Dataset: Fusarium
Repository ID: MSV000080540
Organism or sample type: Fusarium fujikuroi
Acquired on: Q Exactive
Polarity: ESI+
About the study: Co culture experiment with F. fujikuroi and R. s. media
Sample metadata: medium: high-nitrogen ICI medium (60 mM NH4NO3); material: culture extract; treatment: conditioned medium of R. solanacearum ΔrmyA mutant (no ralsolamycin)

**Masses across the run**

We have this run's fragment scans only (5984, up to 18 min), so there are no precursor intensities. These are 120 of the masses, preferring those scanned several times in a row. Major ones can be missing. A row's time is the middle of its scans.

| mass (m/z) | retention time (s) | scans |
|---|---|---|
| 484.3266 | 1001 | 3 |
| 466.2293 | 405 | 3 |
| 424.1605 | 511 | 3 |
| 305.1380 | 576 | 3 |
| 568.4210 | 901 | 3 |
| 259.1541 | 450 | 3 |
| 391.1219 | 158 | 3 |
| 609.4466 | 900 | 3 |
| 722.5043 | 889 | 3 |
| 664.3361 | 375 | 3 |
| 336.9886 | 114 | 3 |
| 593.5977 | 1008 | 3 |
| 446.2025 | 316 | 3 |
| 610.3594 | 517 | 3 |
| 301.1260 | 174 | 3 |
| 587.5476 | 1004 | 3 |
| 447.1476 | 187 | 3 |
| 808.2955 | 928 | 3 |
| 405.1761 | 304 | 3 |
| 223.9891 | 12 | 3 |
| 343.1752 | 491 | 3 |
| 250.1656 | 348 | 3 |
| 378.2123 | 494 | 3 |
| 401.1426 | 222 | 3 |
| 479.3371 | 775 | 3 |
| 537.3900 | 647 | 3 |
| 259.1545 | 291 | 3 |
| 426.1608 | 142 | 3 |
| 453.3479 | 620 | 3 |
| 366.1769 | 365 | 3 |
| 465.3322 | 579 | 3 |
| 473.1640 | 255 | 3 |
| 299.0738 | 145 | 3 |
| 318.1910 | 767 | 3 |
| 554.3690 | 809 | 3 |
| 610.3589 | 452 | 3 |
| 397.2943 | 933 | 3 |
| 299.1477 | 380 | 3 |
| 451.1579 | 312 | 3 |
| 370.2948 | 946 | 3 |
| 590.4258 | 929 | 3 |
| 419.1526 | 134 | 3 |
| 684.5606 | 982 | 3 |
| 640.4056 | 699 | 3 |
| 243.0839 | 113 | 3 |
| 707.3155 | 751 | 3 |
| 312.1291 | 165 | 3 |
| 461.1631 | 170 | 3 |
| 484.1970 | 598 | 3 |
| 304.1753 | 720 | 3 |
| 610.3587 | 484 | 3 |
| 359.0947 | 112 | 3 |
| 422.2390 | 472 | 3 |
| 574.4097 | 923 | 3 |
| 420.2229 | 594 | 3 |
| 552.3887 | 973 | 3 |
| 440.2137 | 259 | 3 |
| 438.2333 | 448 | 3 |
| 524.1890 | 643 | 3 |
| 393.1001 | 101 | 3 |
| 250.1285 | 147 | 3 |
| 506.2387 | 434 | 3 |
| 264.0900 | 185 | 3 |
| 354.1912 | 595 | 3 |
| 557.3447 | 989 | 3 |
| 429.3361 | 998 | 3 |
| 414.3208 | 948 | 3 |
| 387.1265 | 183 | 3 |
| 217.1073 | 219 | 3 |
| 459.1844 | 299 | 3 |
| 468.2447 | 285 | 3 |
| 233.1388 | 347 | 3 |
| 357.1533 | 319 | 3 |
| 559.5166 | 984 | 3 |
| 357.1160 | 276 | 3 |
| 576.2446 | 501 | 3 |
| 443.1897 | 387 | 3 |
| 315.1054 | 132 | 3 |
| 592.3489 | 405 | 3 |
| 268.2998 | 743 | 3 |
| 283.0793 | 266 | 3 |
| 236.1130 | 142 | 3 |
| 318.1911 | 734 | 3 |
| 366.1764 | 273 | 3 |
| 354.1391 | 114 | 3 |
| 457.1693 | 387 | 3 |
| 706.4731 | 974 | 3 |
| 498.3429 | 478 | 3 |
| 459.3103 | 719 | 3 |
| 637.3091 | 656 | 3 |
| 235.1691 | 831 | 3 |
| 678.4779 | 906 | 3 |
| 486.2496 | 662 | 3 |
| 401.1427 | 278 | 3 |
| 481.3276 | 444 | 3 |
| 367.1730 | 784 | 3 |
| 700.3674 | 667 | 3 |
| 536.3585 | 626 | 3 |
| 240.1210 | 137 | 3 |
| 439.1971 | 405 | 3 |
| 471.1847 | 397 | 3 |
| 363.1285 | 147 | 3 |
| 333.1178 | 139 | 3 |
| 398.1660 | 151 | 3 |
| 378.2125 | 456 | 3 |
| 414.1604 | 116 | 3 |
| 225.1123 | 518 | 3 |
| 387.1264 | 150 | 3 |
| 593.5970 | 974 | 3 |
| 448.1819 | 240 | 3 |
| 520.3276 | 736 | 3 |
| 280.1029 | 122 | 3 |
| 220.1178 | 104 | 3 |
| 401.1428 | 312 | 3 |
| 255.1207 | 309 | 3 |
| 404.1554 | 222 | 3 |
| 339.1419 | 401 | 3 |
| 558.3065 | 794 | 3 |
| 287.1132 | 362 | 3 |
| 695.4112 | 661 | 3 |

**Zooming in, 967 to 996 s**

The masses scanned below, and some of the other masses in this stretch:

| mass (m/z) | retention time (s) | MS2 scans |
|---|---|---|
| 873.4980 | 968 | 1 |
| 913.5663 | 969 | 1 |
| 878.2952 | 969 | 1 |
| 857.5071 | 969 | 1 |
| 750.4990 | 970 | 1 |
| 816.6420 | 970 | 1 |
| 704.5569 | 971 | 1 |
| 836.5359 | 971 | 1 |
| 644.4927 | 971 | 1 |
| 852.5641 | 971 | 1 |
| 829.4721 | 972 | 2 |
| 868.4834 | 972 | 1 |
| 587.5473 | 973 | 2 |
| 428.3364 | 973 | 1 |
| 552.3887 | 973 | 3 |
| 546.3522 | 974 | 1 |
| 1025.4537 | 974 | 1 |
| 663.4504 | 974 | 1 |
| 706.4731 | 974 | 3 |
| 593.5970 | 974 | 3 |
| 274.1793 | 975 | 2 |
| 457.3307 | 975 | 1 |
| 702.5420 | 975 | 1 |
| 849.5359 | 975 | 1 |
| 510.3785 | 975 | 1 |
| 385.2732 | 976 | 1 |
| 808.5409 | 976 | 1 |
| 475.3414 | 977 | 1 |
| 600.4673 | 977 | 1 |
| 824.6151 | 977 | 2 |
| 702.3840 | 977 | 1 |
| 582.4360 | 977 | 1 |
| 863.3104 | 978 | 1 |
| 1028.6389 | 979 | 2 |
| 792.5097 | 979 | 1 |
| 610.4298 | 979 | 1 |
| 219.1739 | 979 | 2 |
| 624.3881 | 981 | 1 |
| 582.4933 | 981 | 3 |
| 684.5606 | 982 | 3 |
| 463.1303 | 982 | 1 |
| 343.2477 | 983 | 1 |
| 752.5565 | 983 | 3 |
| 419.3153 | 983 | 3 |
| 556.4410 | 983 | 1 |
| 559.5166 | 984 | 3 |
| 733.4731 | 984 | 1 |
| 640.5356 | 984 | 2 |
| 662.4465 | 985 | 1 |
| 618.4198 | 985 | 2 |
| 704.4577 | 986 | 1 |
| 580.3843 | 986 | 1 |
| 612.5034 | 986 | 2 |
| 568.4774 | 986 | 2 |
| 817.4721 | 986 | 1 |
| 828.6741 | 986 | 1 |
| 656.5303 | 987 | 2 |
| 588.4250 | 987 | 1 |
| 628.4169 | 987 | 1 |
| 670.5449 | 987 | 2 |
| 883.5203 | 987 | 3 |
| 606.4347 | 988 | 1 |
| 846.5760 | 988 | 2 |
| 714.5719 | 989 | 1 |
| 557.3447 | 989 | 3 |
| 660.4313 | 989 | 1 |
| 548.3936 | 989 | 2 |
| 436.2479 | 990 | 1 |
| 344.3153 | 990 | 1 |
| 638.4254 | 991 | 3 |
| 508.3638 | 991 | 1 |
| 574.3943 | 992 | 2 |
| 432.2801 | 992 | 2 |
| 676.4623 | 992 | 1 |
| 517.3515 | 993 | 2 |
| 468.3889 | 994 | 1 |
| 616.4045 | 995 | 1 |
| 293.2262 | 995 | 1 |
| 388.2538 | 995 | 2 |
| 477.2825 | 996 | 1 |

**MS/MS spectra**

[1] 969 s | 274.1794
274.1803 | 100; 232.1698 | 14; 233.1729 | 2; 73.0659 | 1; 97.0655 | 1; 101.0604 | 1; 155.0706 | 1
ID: Best ion formula, uncertain: C17H24NO2+. This scan alone may not settle the call. Confidence 0.79.
Peak formulas, by exact mass:
- 73.0659 C4H9O+
- 97.0655 C6H9O+
- 101.0604 C5H9O2+
- 232.1698 C15H22NO+
- 274.1803 C17H24NO2+ (precursor)

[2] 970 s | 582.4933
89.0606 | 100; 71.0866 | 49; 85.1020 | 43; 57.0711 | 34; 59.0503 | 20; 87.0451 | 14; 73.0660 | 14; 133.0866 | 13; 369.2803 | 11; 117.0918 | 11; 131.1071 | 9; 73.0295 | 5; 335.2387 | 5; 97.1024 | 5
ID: Ion C31H68NO8+, likely [M+NH4]+ of C31H64O8; structure open. Confidence 0.97. Likely class: Organooxygen compounds.
Ranked candidates for C31H64O8 [M+NH4]+:
- CCCCCCCCCCCCOCC(C)OCC(C)OCC(C)OCC(C)OCC(C)OCCOCCO: 0.09
- CCCCCCCCCCCCCOCC(C)OCC(C)OCC(C)OCC(C)OCCOCCOCCO: 0.04
- not listed: 0.87
Peak formulas, by exact mass:
- 57.0711 C4H9+
- 59.0503 C3H7O+
- 71.0866 C5H11+
- 73.0295 C3H5O2+
- 73.0660 C4H9O+
- 85.1020 C6H13+
- 87.0451 C4H7O2+
- 97.1024 C7H13+
- 117.0918 C6H13O2+
- 131.1071 C7H15O2+

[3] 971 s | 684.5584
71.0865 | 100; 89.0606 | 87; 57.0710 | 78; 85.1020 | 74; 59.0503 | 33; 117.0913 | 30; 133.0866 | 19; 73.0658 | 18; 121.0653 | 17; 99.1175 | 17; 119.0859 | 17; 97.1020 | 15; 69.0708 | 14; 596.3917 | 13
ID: Ion C36H78NO10+, likely [M+NH4]+ of C36H74O10; structure open. Confidence 0.98. Likely class: Organooxygen compounds.
Ranked candidates for C36H74O10 [M+NH4]+:
- CCCCCCCCCCCCOCC(C)OCC(C)OCC(C)OCC(C)OCC(C)OCC(C)OCCOCCOCCO: 0.23
- CCCCCCCCCCCCCCCCCCOCCOCCOCCOCCOCCOCCOCCOCCOCCO: 0.06
- CCCCCCCCCCCCCCOCC(C)OCC(C)OCC(C)OCC(C)OCCOCCOCCOCCOCCO: 0.04
- not listed: 0.67
Peak formulas, by exact mass:
- 57.0710 C4H9+
- 59.0503 C3H7O+
- 69.0708 C5H9+
- 71.0865 C5H11+
- 73.0658 C4H9O+
- 85.1020 C6H13+
- 97.1020 C7H13+
- 99.1175 C7H15+
- 117.0913 C6H13O2+
- 119.0859 C9H11+
- 121.0653 C8H9O+

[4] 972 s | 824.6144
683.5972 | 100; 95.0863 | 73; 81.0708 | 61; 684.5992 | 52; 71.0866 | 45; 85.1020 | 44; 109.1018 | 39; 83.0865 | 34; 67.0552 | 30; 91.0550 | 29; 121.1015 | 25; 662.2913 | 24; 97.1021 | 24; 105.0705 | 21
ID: PE 42:4, C47H86NO8P, [M+H]+; phosphatidylethanolamine by its class-specific fragments. Only the total of carbons and double bonds is known.
Peak formulas, by exact mass:
- 67.0552 C5H7+
- 71.0866 C5H11+
- 81.0708 C6H9+
- 83.0865 C6H11+
- 85.1020 C6H13+
- 91.0550 C7H7+
- 95.0863 C7H11+
- 97.1021 C7H13+
- 105.0705 C8H9+
- 109.1018 C8H13+
- 121.1015 C9H13+
- 683.5972 C45H79O4+

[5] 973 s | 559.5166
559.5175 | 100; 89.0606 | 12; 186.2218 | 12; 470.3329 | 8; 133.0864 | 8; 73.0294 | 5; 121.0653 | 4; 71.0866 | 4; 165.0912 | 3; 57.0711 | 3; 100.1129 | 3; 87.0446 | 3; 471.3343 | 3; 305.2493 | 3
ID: [M+Na]+ of C34H68N2O2; a weak lead is N-[2-(hexadecanoylamino)ethyl]hexadecanamide, CCCCCCCCCCCCCCCC(=O)NCCNC(=O)CCCCCCCCCCCCCCC or something close to it. This ion alone may not settle the call. Confidence 0.53.
Peak formulas, by exact mass:
- 57.0711 C4H9+
- 71.0866 C5H11+
- 73.0294 C3H5O2+
- 87.0446 C4H7O2+
- 100.1129 C6H14N+
- 121.0653 C8H9O+
- 165.0912 C10H13O2+
- 186.2218 C12H28N+
- 305.2493 C20H33O2+
- 559.5175 C34H68N2NaO2+ (precursor)

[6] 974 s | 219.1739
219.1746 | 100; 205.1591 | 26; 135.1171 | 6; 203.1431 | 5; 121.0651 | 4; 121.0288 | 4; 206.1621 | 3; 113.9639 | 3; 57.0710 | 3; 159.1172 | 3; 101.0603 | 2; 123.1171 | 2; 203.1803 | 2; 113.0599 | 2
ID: Ion formula C15H23O+; adduct and structure open. Confidence 0.97.
Ranked candidates:
- 2,6-di-tert-butyl-4-methoxyphenol, COc1cc(C(C)(C)C)c(O)c(C(C)(C)C)c1 as [M+H-H2O]+: 0.18
- 3,5-Di-tert-butyl-4-hydroxybenzyl alcohol, CC(C)(C)c1cc(CO)cc(C(C)(C)C)c1O as [M+H-H2O]+: 0.09
- 3,5-Di-tert-butylbenzaldehyde, CC(C)(C)c1cc(C=O)cc(C(C)(C)C)c1 as [M+H]+: 0.04
- not listed: 0.69
Peak formulas, by exact mass:
- 57.0710 C4H9+
- 121.0651 C8H9O+
- 123.1171 C9H15+
- 135.1171 C10H15+
- 159.1172 C12H15+
- 203.1431 C14H19O+
- 205.1591 C14H21O+
- 219.1746 C15H23O+ (precursor)

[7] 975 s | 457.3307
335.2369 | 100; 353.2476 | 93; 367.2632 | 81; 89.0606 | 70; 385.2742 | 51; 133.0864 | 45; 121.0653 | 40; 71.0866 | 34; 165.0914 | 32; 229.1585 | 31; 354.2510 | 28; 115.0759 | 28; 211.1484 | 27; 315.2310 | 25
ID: Best ion formula, uncertain: C29H45O4+. This ion alone may not settle the call. Confidence 0.74.
Peak formulas, by exact mass:
- 71.0866 C5H11+
- 115.0759 C6H11O2+
- 121.0653 C8H9O+
- 165.0914 C10H13O2+
- 211.1484 C16H19+
- 229.1585 C16H21O+
- 353.2476 C24H33O2+
- 367.2632 C25H35O2+
- 385.2742 C25H37O3+

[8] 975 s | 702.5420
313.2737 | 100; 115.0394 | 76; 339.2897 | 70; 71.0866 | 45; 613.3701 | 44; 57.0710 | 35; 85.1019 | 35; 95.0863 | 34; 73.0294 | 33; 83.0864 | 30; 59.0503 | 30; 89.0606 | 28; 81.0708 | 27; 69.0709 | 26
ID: Probably PE O-34:2, C39H76NO7P, as [M+H]+. Confidence 0.74.
Peak formulas, by exact mass:
- 57.0710 C4H9+
- 59.0503 C3H7O+
- 69.0709 C5H9+
- 71.0866 C5H11+
- 73.0294 C3H5O2+
- 81.0708 C6H9+
- 83.0864 C6H11+
- 85.1019 C6H13+
- 95.0863 C7H11+
- 115.0394 C5H7O3+
- 313.2737 C19H37O3+
- 339.2897 C21H39O3+

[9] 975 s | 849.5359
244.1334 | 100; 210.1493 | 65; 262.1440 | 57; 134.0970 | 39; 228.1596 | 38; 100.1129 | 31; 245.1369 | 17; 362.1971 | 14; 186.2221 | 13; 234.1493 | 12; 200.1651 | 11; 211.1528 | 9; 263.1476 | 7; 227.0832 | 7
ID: Fragments with one fitting formula: 134.0970 C9H12N+, 100.1129 C6H14N+.

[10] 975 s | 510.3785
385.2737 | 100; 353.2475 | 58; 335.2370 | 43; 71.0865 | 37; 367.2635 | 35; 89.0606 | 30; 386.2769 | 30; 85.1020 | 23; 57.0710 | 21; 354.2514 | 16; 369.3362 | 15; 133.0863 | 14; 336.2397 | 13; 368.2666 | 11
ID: Ion C29H52NO6+, likely [M+NH4]+ of C29H48O6; structure open. Some main peaks are unassigned, so the spectrum may be mixed.

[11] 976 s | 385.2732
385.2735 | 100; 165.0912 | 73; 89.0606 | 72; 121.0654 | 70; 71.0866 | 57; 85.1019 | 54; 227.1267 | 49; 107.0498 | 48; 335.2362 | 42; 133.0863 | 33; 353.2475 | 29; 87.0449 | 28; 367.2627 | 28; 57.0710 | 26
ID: Ion formula C25H37O3+; adduct and structure open. Confidence 0.96.
Peak formulas, by exact mass:
- 57.0710 C4H9+
- 71.0866 C5H11+
- 85.1019 C6H13+
- 87.0449 C4H7O2+
- 107.0498 C7H7O+
- 121.0654 C8H9O+
- 165.0912 C10H13O2+
- 335.2362 C24H31O+
- 353.2475 C24H33O2+
- 367.2627 C25H35O2+
- 385.2735 C25H37O3+ (precursor)

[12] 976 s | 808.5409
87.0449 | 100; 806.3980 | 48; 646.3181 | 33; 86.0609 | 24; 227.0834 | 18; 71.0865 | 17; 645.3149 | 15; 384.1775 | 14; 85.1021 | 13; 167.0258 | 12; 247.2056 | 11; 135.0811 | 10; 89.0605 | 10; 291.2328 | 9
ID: Best ion formula, uncertain: C41H78NO14+. Confidence 0.51.
Peak formulas, by exact mass:
- 71.0865 C5H11+
- 85.1021 C6H13+
- 87.0449 C4H7O2+
- 89.0605 C4H9O2+
- 135.0811 C9H11O+
- 247.2056 C17H27O+
- 291.2328 C19H31O2+

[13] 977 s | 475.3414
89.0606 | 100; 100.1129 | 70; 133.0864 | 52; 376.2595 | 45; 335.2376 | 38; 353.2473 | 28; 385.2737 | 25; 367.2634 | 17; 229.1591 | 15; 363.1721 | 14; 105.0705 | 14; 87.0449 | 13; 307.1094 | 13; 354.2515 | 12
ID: Elutes with scan 10, and together they fit one molecule, C29H48O6, as [M+NH4]+ there and [M+H-H2O]+ here. That would make the ion C29H47O5+.

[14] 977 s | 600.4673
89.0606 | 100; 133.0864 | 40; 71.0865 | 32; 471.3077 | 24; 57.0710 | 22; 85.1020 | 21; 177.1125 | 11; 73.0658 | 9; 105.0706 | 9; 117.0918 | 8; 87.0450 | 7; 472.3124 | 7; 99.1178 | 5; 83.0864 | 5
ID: Ion formula C30H66NO10+; adduct and structure open. Confidence 1.00.
Peak formulas, by exact mass:
- 57.0710 C4H9+
- 71.0865 C5H11+
- 73.0658 C4H9O+
- 83.0864 C6H11+
- 85.1020 C6H13+
- 87.0450 C4H7O2+
- 89.0606 C4H9O2+
- 99.1178 C7H15+
- 105.0706 C8H9+
- 117.0918 C6H13O2+
- 133.0864 C6H13O3+
- 177.1125 C8H17O4+

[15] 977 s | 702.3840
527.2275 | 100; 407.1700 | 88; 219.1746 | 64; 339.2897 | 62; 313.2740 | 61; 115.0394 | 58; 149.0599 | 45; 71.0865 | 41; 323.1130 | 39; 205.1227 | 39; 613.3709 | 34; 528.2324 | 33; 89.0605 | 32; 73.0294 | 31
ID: Ion C38H56NO11+, likely [M+NH4]+ of C38H52O11; structure open. Confidence 0.80.
Peak formulas, by exact mass:
- 71.0865 C5H11+
- 73.0294 C3H5O2+
- 115.0394 C5H7O3+
- 149.0599 C9H9O2+
- 205.1227 C13H17O2+
- 219.1746 C15H23O+
- 313.2740 C19H37O3+
- 323.1130 C16H19O7+
- 339.2897 C21H39O3+
- 407.1700 C21H27O8+
- 527.2275 C29H35O9+

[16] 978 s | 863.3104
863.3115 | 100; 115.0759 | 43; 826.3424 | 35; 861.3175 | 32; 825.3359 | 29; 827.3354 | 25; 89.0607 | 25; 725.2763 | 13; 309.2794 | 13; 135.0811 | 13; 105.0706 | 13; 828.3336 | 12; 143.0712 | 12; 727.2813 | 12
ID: Mass differences fit HCl to 827.3354. Fragments with one fitting formula: 105.0706 C8H9+, 89.0607 C4H9O2+.

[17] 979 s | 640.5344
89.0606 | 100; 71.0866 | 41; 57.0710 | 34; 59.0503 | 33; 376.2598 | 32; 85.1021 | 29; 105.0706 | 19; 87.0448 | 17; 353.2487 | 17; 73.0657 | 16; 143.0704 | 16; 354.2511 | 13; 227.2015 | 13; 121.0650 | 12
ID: Ion C34H74NO9+, likely [M+NH4]+ of C34H70O9; structure open. Confidence 0.92. Likely class: Organooxygen compounds.
Ranked candidates for C34H70O9 [M+NH4]+:
- CCCCCCCCCCCCCCCCCCOCCOCCOCCOCCOCCOCCOCCOCCO: 0.07
- CCCCCCCCCCCCCOCC(C)OCC(C)OCC(C)OCC(C)OCC(C)OCCOCCOCCO: 0.05
- CCCCCCCCCCCCCCOCC(C)OCC(C)OCC(C)OCC(C)OCCOCCOCCOCCO: 0.04
- CCCCCCCCCCCCOCC(C)OCC(C)OCC(C)OCC(C)OCC(C)OCC(C)OCCOCCO: 0.04
- not listed: 0.80
Peak formulas, by exact mass:
- 57.0710 C4H9+
- 59.0503 C3H7O+
- 71.0866 C5H11+
- 73.0657 C4H9O+
- 85.1021 C6H13+
- 87.0448 C4H7O2+
- 105.0706 C8H9+
- 121.0650 C8H9O+
- 227.2015 C14H27O2+
- 354.2511 C16H36NO7+

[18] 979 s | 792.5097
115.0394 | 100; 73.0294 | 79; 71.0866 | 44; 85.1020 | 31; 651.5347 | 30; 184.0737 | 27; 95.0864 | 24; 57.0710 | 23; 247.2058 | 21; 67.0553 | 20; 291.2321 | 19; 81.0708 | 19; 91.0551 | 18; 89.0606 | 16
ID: Fragments with one fitting formula: 115.0394 C5H7O3+, 95.0864 C7H11+, 91.0551 C7H7+, 89.0606 C4H9O2+, 85.1020 C6H13+, 81.0708 C6H9+, 73.0294 C3H5O2+, 71.0866 C5H11+, 67.0553 C5H7+, 57.0710 C4H9+.

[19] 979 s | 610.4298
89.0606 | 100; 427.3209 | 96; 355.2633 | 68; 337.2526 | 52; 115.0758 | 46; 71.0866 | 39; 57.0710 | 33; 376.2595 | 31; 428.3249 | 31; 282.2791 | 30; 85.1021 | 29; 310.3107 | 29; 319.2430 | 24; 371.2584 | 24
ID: Fragments with one fitting formula: 89.0606 C4H9O2+, 85.1021 C6H13+, 71.0866 C5H11+, 57.0710 C4H9+.

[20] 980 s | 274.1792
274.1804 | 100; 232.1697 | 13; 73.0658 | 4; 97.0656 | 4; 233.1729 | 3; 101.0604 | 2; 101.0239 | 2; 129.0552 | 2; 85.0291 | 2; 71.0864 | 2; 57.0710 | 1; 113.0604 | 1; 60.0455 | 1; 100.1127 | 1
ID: Ion C17H24NO2+, likely [M+H]+ of C17H23NO2; structure open. This scan alone may not settle the call. Confidence 0.76.
Peak formulas, by exact mass:
- 57.0710 C4H9+
- 60.0455 C2H6NO+
- 71.0864 C5H11+
- 73.0658 C4H9O+
- 85.0291 C4H5O2+
- 97.0656 C6H9O+
- 100.1127 C6H14N+
- 101.0604 C5H9O2+
- 113.0604 C6H9O2+
- 232.1697 C15H22NO+
- 274.1804 C17H24NO2+ (precursor)

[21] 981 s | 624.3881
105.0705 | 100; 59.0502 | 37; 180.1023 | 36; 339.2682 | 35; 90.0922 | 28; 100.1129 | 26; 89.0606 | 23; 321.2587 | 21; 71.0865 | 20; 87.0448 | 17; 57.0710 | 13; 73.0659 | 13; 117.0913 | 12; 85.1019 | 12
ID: Fragments with one fitting formula: 105.0705 C8H9+, 100.1129 C6H14N+, 90.0922 C4H12NO+, 89.0606 C4H9O2+, 87.0448 C4H7O2+, 85.1019 C6H13+, 73.0659 C4H9O+, 71.0865 C5H11+, 59.0502 C3H7O+, 57.0710 C4H9+. Candidate ion formulas, none certain: C30H59NO10P+ 0.39; C37H54NO7+ 0.26.

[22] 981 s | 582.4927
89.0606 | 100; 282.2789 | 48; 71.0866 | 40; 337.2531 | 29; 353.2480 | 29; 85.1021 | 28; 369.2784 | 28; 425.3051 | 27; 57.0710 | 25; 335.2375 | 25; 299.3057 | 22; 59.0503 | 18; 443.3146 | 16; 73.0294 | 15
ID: Best ion formula, uncertain: C31H68NO8+. Confidence 0.90. Likely class: Organooxygen compounds.
Peak formulas, by exact mass:
- 57.0710 C4H9+
- 59.0503 C3H7O+
- 71.0866 C5H11+
- 73.0294 C3H5O2+
- 85.1021 C6H13+
- 282.2789 C18H36NO+

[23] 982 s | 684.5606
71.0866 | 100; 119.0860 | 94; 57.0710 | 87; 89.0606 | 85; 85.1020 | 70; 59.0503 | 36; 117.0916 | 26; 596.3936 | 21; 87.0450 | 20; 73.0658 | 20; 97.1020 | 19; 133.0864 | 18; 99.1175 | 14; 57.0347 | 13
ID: Ion C36H78NO10+, likely [M+NH4]+ of C36H74O10; structure open. Confidence 0.99. Likely class: Organooxygen compounds.
Ranked candidates for C36H74O10 [M+NH4]+:
- CCCCCCCCCCCCOCC(C)OCC(C)OCC(C)OCC(C)OCC(C)OCC(C)OCCOCCOCCO: 0.23
- CCCCCCCCCCCCCCCCCCOCCOCCOCCOCCOCCOCCOCCOCCOCCO: 0.06
- CCCCCCCCCCCCCCOCC(C)OCC(C)OCC(C)OCC(C)OCCOCCOCCOCCOCCO: 0.04
- not listed: 0.67
Peak formulas, by exact mass:
- 57.0347 C3H5O+
- 57.0710 C4H9+
- 59.0503 C3H7O+
- 71.0866 C5H11+
- 73.0658 C4H9O+
- 85.1020 C6H13+
- 87.0450 C4H7O2+
- 97.1020 C7H13+
- 99.1175 C7H15+
- 117.0916 C6H13O2+
- 119.0860 C9H11+

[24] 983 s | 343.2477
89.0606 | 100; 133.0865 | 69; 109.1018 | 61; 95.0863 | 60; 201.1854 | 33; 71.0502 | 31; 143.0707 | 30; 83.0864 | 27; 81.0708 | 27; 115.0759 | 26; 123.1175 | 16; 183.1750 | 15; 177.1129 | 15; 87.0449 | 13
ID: Best ion formula, uncertain: C19H35O5+. Confidence 0.81.
Peak formulas, by exact mass:
- 71.0502 C4H7O+
- 81.0708 C6H9+
- 83.0864 C6H11+
- 87.0449 C4H7O2+
- 95.0863 C7H11+
- 109.1018 C8H13+
- 115.0759 C6H11O2+
- 123.1175 C9H15+
- 183.1750 C12H23O+
- 201.1854 C12H25O2+

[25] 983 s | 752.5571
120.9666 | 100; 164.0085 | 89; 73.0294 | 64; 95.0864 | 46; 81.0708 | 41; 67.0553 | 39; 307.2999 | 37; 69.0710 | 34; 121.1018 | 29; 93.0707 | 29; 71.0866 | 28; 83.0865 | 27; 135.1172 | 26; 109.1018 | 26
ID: Best ion formula, uncertain: C41H80NNaO7P+. Confidence 0.87. Likely class: Glycerophospholipids. This scan alone may not settle the call.
Peak formulas, by exact mass:
- 67.0553 C5H7+
- 69.0710 C5H9+
- 71.0866 C5H11+
- 73.0294 C3H5O2+
- 81.0708 C6H9+
- 83.0865 C6H11+
- 93.0707 C7H9+
- 95.0864 C7H11+
- 109.1018 C8H13+
- 121.1018 C9H13+
- 135.1172 C10H15+
- 164.0085 C2H8NNaO4P+

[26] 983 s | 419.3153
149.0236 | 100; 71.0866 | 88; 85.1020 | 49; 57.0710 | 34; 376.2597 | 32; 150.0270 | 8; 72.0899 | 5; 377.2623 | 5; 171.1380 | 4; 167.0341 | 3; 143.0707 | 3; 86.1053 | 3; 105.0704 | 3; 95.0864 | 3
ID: Candidate ion formulas, none certain: C26H43O4+ 0.75. Assuming C26H43O4+: fragment formulas: 171.1380 C10H19O2+, 149.0236 C8H5O3+, 85.1020 C6H13+, 71.0866 C5H11+, 57.0710 C4H9+.

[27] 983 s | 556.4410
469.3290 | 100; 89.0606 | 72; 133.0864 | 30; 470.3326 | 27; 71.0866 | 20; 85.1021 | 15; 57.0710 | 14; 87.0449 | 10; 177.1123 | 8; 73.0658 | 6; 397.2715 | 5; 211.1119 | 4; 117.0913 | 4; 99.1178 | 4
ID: Ion formula C28H62NO9+; adduct and structure open. Confidence 1.00.
Peak formulas, by exact mass:
- 57.0710 C4H9+
- 71.0866 C5H11+
- 73.0658 C4H9O+
- 85.1021 C6H13+
- 87.0449 C4H7O2+
- 89.0606 C4H9O2+
- 133.0864 C6H13O3+
- 177.1123 C8H17O4+
- 211.1119 C15H15O+

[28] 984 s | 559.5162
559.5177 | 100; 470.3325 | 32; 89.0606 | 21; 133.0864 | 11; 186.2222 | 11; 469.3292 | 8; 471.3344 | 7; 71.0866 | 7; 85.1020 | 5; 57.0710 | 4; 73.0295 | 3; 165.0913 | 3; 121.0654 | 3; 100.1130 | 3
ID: Fragments with one fitting formula: 100.1130 C6H14N+, 89.0606 C4H9O2+, 85.1020 C6H13+, 73.0295 C3H5O2+, 71.0866 C5H11+, 57.0710 C4H9+.

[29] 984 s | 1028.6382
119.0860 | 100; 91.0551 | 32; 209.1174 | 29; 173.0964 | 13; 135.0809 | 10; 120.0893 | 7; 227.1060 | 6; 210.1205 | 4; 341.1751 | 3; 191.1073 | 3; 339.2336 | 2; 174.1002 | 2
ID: Fragments with one fitting formula: 119.0860 C9H11+, 91.0551 C7H7+.

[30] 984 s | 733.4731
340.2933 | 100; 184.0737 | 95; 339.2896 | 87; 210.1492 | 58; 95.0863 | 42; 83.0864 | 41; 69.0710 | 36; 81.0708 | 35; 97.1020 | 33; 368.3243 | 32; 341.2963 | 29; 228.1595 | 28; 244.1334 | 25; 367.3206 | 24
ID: Fragments with one fitting formula: 97.1020 C7H13+, 95.0863 C7H11+, 83.0864 C6H11+, 81.0708 C6H9+, 69.0710 C5H9+.

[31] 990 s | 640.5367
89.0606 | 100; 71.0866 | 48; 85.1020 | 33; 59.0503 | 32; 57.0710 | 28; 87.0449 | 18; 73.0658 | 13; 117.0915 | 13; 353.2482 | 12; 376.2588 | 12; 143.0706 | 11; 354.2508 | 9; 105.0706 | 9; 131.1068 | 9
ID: Ion C34H74NO9+, likely [M+NH4]+ of C34H70O9; structure open. Confidence 0.93.
Ranked candidates for C34H70O9 [M+NH4]+:
- CCCCCCCCCCCCCCCCCCOCCOCCOCCOCCOCCOCCOCCOCCO: 0.07
- CCCCCCCCCCCCCOCC(C)OCC(C)OCC(C)OCC(C)OCC(C)OCCOCCOCCO: 0.05
- CCCCCCCCCCCCCCOCC(C)OCC(C)OCC(C)OCC(C)OCCOCCOCCOCCO: 0.04
- CCCCCCCCCCCCOCC(C)OCC(C)OCC(C)OCC(C)OCC(C)OCC(C)OCCOCCO: 0.04
- not listed: 0.80
Peak formulas, by exact mass:
- 57.0710 C4H9+
- 59.0503 C3H7O+
- 71.0866 C5H11+
- 73.0658 C4H9O+
- 85.1020 C6H13+
- 87.0449 C4H7O2+
- 105.0706 C8H9+
- 117.0915 C6H13O2+
- 131.1068 C7H15O2+
- 354.2508 C16H36NO7+

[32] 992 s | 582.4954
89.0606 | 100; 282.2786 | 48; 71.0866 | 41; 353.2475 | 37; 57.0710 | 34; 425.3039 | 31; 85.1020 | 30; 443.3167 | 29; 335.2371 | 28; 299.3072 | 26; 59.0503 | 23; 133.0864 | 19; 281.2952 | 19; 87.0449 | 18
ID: Best ion formula, uncertain: C31H68NO8+. Confidence 0.90. Likely class: Organooxygen compounds.
Peak formulas, by exact mass:
- 57.0710 C4H9+
- 59.0503 C3H7O+
- 71.0866 C5H11+
- 85.1020 C6H13+
- 87.0449 C4H7O2+
- 282.2786 C18H36NO+

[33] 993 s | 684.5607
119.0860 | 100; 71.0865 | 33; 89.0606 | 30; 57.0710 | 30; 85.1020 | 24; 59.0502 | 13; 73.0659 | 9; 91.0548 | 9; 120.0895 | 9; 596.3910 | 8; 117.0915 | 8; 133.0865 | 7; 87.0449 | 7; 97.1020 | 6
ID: Ion C36H78NO10+, likely [M+NH4]+ of C36H74O10; structure open. Confidence 0.97. Likely class: Organooxygen compounds.
Ranked candidates for C36H74O10 [M+NH4]+:
- CCCCCCCCCCCCOCC(C)OCC(C)OCC(C)OCC(C)OCC(C)OCC(C)OCCOCCOCCO: 0.23
- CCCCCCCCCCCCCCCCCCOCCOCCOCCOCCOCCOCCOCCOCCOCCO: 0.06
- CCCCCCCCCCCCCCOCC(C)OCC(C)OCC(C)OCC(C)OCCOCCOCCOCCOCCO: 0.04
- not listed: 0.67
Peak formulas, by exact mass:
- 57.0710 C4H9+
- 59.0502 C3H7O+
- 71.0865 C5H11+
- 73.0659 C4H9O+
- 85.1020 C6H13+
- 87.0449 C4H7O2+
- 91.0548 C7H7+
- 97.1020 C7H13+
- 117.0915 C6H13O2+
- 119.0860 C9H11+

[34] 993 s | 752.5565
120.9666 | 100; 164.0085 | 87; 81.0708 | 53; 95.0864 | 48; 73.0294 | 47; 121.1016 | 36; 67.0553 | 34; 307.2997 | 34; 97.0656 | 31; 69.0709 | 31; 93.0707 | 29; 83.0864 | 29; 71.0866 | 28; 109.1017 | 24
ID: Fragments with one fitting formula: 121.1016 C9H13+, 109.1017 C8H13+, 97.0656 C6H9O+, 95.0864 C7H11+, 93.0707 C7H9+, 83.0864 C6H11+, 81.0708 C6H9+, 73.0294 C3H5O2+, 71.0866 C5H11+, 69.0709 C5H9+, 67.0553 C5H7+.

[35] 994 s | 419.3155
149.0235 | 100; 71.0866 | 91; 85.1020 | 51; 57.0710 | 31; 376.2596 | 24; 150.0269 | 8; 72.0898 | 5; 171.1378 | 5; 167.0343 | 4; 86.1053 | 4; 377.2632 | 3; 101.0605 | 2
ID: Candidate ion formulas, none certain: C26H43O4+ 0.86. Assuming C26H43O4+: assigned product ions: 171.1378 C10H19O2+, 167.0343 C8H7O4+, 149.0235 C8H5O3+, 85.1020 C6H13+, 71.0866 C5H11+, 57.0710 C4H9+.

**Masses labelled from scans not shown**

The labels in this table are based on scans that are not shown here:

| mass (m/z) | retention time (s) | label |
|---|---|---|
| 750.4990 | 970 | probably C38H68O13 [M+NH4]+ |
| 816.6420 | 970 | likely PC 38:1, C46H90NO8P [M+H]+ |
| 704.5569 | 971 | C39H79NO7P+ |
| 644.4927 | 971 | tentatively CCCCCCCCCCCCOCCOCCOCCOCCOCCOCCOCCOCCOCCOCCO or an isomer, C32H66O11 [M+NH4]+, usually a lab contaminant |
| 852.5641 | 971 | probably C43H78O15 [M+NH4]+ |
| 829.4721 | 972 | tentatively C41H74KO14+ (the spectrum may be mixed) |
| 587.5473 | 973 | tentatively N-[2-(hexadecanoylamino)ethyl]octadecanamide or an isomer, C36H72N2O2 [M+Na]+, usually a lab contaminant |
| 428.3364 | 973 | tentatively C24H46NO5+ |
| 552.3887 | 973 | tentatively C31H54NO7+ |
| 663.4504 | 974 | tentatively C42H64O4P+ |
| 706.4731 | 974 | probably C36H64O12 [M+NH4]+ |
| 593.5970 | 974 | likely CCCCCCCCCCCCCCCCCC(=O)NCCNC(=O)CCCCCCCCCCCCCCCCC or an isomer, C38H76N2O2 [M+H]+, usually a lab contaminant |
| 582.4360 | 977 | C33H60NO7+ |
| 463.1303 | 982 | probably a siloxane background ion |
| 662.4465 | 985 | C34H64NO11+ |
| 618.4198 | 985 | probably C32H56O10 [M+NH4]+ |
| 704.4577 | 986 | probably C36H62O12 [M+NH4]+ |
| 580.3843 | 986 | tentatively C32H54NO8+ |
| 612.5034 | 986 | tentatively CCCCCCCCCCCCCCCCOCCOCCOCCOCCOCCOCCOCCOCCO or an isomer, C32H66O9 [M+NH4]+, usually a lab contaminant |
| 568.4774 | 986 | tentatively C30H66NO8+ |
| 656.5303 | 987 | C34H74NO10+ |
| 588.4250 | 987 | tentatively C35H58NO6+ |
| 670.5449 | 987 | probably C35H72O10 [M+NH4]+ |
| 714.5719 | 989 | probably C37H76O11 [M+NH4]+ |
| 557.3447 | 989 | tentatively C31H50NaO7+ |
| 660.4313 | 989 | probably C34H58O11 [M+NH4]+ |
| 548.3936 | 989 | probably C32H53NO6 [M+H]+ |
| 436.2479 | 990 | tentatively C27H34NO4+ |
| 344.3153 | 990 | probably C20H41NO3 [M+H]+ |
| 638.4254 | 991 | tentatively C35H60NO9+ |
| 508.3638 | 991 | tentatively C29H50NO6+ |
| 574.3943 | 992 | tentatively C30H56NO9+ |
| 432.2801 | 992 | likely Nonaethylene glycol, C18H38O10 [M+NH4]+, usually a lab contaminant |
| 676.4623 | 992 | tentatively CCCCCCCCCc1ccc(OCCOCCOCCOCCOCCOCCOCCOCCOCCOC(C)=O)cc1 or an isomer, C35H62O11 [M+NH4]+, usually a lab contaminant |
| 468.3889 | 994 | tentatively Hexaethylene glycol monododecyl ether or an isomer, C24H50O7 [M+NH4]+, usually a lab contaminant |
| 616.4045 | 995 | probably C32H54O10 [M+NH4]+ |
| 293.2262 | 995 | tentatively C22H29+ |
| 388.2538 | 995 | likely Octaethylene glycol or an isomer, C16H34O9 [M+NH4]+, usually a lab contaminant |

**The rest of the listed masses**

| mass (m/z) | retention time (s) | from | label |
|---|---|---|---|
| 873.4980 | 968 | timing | probably [M+K]+ of the molecule that gives 852.5641 (C43H78O15) |
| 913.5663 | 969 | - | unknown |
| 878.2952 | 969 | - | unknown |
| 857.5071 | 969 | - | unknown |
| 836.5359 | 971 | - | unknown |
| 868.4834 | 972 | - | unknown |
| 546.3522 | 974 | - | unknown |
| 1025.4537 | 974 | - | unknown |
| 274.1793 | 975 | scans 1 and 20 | probably C17H23NO2 [M+H]+ |
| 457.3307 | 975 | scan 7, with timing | probably [M+H-2H2O]+ of the molecule that gives 510.3785 (C29H48O6) |
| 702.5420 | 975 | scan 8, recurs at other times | likely PE O-34:2, C39H76NO7P [M+H]+ (perhaps background, or a peak's tail) |
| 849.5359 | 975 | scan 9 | unknown |
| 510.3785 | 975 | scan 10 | probably C29H48O6 [M+NH4]+ (the spectrum may be mixed) |
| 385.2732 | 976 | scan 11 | C25H37O3+ |
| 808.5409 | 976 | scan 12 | tentatively C41H78NO14+ |
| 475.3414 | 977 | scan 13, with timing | probably [M+H-H2O]+ of the molecule that gives 510.3785 (C29H48O6) |
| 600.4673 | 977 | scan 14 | C30H66NO10+ |
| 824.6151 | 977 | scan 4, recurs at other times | PE 42:4, C47H86NO8P [M+H]+ (perhaps background, or a peak's tail) |
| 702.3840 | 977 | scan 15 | probably C38H52O11 [M+NH4]+ |
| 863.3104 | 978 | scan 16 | unknown |
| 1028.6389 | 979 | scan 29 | unknown |
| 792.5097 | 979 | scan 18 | unknown |
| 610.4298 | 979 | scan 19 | unknown |
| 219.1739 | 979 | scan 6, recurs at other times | C15H23O+ (perhaps background, or a peak's tail) |
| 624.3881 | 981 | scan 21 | unknown |
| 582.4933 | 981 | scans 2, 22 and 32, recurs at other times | probably C31H64O8 [M+NH4]+ (perhaps background, or a peak's tail) |
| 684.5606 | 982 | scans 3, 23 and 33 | probably C36H74O10 [M+NH4]+ |
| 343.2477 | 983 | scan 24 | tentatively C19H35O5+ |
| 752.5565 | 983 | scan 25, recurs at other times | tentatively C41H80NNaO7P+ (perhaps background, or a peak's tail) |
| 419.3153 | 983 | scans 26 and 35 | unknown |
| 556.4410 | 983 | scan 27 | C28H62NO9+ |
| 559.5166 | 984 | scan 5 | tentatively N-[2-(hexadecanoylamino)ethyl]hexadecanamide or an isomer, C34H68N2O2 [M+Na]+, usually a lab contaminant |
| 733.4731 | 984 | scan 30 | unknown |
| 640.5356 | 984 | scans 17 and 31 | probably C34H70O9 [M+NH4]+ |
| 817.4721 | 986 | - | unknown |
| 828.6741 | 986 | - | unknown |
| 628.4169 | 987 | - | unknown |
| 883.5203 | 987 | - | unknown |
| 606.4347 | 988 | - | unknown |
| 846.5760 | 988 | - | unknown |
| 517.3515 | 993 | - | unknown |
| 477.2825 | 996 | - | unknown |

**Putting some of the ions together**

- At 971 s, 2 masses probably come from one molecule, C43H78O15: 852.5641 [M+NH4]+ and 873.4980 [M+K]+.
- At 975 s, 3 masses probably come from one molecule, C29H48O6: 510.3785 [M+NH4]+, 475.3414 [M+H-H2O]+ and 457.3307 [M+H-2H2O]+.